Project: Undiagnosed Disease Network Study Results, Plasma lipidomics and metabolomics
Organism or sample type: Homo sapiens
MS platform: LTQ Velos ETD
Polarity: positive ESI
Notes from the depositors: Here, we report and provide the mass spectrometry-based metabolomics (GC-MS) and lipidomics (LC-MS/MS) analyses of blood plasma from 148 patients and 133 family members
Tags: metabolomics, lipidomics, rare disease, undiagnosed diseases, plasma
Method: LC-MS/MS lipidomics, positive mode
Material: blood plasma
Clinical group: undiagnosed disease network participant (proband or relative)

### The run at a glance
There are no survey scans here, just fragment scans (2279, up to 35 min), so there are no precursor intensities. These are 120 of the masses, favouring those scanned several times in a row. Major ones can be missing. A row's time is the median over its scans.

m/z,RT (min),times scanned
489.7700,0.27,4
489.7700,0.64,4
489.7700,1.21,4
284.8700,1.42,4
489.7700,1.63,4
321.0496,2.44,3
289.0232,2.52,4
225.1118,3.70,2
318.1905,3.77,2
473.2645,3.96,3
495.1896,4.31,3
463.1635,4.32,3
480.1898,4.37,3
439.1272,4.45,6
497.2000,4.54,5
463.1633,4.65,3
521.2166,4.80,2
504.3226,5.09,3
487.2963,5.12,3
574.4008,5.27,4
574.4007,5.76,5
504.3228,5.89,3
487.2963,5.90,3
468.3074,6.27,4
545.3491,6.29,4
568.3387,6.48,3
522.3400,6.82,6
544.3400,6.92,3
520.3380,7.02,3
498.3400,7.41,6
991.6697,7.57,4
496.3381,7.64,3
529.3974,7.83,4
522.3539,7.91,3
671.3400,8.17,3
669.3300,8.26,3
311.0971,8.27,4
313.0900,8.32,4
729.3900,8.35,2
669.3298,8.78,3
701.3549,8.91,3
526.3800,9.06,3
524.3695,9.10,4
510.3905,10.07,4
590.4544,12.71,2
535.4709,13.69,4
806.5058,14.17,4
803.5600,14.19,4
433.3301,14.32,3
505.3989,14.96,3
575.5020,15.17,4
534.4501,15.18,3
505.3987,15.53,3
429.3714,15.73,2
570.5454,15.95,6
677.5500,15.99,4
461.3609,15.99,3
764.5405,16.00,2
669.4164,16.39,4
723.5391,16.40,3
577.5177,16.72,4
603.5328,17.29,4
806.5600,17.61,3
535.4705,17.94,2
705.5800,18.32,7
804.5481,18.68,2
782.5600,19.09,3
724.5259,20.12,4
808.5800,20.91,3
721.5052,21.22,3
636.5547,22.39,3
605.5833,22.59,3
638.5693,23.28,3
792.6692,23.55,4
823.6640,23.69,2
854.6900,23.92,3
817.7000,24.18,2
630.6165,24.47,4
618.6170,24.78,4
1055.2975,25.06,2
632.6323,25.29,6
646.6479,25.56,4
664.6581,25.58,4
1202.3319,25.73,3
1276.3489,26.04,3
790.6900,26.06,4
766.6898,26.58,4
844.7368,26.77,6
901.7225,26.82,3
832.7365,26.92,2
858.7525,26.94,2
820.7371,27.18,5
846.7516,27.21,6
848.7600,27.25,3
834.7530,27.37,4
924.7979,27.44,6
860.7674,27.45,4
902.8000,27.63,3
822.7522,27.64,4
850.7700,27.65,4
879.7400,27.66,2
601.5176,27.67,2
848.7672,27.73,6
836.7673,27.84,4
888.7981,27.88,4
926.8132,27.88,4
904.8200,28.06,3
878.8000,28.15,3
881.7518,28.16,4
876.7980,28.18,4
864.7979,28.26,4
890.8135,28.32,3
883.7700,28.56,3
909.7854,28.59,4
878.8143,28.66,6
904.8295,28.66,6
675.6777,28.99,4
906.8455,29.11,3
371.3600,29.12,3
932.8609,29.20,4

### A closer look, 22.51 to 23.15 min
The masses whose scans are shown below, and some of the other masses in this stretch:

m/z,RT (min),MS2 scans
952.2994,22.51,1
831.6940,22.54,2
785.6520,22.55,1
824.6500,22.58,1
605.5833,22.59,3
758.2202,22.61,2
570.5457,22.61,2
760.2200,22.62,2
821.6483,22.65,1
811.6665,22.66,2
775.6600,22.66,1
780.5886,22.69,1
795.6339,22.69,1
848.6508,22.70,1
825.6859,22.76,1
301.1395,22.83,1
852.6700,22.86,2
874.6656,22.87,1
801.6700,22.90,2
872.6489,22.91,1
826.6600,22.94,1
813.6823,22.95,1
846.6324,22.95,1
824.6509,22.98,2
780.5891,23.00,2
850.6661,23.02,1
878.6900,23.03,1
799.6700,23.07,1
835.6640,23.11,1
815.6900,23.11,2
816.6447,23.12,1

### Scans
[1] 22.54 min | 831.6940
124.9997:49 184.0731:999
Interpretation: Likely formula C47H95N2O7P ([M+H]+, ion C47H96N2O7P+). Confidence 0.78.
Fragment ions:
184.0731 C5H15NO4P+
124.9997 C2H6O4P+

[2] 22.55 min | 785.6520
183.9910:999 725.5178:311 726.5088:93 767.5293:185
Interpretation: Probably SM 40:2;O2, C45H89N2O6P, as [M+H]+. This scan alone may not settle the call. Confidence 0.79.
Fragment ions:
183.9910 C7H5O4P+•

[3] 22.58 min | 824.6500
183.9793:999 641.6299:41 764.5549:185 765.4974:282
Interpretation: Ion formula probably C48H91NO7P+. This scan alone may not settle the call. Confidence 0.73.

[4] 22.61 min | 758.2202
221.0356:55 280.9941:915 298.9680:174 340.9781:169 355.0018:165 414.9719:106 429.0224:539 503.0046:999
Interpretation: Likely siloxane background ion. This scan alone may not settle the call. Confidence 0.93.

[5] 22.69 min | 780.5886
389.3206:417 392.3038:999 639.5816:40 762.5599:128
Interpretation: Ion formula C45H83NO7P+; adduct and structure open. Confidence 0.93. Class: Glycerophospholipids. This scan alone may not settle the call.
Fragment ions:
389.3206 C29H41+

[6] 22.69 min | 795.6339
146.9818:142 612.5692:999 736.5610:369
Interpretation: Likely formula C44H89N2O6P ([M+Na]+, ion C44H89N2NaO6P+). Confidence 0.76. Class: Sphingolipids.
Fragment ions:
736.5610 C41H80NNaO6P+ loss of C3H9N
146.9818 C2H5NaO4P+

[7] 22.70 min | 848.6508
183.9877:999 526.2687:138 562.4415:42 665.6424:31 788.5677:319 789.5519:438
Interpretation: Ion formula probably C50H91NO7P+. This scan alone may not settle the call.

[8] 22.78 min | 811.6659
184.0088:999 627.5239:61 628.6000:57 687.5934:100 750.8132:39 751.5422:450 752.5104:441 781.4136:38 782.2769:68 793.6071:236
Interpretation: Ion formula probably C47H92N2O6P+. This scan alone may not settle the call. Some main peaks are unassigned, so the spectrum may be mixed.

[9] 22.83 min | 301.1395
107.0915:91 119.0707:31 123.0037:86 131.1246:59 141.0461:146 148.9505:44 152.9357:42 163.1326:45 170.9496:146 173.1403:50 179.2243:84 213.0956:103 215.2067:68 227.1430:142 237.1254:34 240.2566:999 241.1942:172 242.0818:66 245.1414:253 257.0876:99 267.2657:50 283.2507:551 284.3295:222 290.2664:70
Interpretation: Ion formula probably C16H22NaO4+. This scan alone may not settle the call.

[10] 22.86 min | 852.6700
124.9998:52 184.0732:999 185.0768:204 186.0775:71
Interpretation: A weak lead: PC O-42:5, C50H92NO7P, [M+H]+. The selected precursor is its M+2 isotope peak. Confidence 0.52.

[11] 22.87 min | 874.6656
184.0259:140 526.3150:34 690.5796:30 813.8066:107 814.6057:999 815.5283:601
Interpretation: Ion formula probably C52H93NO7P+. This scan alone may not settle the call.

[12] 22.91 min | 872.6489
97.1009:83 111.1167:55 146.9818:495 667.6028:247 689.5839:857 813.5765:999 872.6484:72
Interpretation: Likely formula C50H92NO7P ([M+Na]+, ion C50H92NNaO7P+). Confidence 0.97. Class: Glycerophospholipids.
Fragment ions:
872.6484 C50H92NNaO7P+ (precursor)
813.5765 C47H83NaO7P+ loss of C3H9N
667.6028 C45H79O3+
146.9818 C2H5NaO4P+
111.1167 C8H15+
97.1009 C7H13+

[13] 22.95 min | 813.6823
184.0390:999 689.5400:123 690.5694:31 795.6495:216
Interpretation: A weak lead: SM 42:2;O2, C47H93N2O6P, [M+H]+. This scan alone may not settle the call. Confidence 0.68.
Fragment ions:
795.6495 C47H90NO6P+•
184.0390 C11H6NO2+

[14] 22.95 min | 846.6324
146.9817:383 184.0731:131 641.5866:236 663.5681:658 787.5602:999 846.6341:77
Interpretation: Ion formula probably C48H90NNaO7P+. This ion alone may not settle the call. Confidence 0.69.
Fragment ions:
846.6341 C48H90NNaO7P+ (precursor)
787.5602 C45H81NaO7P+ loss of C3H9N
641.5866 C43H77O3+
146.9817 C2H5NaO4P+

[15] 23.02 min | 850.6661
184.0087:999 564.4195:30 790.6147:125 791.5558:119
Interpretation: Ion formula C50H93NO7P+; adduct and structure open. This scan alone may not settle the call.

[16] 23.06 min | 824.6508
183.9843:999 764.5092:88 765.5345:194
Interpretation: Ion formula probably C48H91NO7P+. This scan alone may not settle the call. Some main peaks are unassigned, so the spectrum may be mixed.

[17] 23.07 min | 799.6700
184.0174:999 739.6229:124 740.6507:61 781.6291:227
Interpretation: Ion formula probably C46H92N2O6P+. This scan alone may not settle the call.

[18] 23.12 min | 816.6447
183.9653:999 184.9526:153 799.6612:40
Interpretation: Ion formula probably C46H91NO8P+.

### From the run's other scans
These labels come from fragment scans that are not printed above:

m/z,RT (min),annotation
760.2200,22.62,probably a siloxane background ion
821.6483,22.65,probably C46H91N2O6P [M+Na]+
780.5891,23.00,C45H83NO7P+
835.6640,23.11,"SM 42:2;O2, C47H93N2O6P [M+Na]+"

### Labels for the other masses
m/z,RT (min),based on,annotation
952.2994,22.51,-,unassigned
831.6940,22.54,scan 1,probably C47H95N2O7P [M+H]+
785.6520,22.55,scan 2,"likely SM 40:2;O2, C45H89N2O6P [M+H]+"
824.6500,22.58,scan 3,tentatively C48H91NO7P+
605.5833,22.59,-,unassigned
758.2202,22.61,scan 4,probably a siloxane background ion
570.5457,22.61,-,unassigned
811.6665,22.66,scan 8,tentatively C47H92N2O6P+ (the spectrum may be mixed)
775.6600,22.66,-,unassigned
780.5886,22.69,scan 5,probably C45H83NO7P+
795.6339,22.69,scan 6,probably C44H89N2O6P [M+Na]+
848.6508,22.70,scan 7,tentatively C50H91NO7P+
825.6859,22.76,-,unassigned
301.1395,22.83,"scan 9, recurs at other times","tentatively C16H22NaO4+ (perhaps background, or a peak's tail)"
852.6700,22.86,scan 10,perhaps an isotope peak of C50H93NO7P+
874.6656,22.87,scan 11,tentatively C52H93NO7P+
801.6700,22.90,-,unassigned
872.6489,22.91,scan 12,probably C50H92NO7P [M+Na]+
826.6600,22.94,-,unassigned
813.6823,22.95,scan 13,"tentatively SM 42:2;O2, C47H93N2O6P [M+H]+"
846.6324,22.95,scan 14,tentatively C48H90NNaO7P+
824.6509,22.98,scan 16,tentatively C48H91NO7P+ (the spectrum may be mixed)
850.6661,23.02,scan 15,probably C50H93NO7P+
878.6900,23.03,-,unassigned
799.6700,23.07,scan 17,tentatively C46H92N2O6P+
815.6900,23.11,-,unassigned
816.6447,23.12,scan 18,tentatively C46H91NO8P+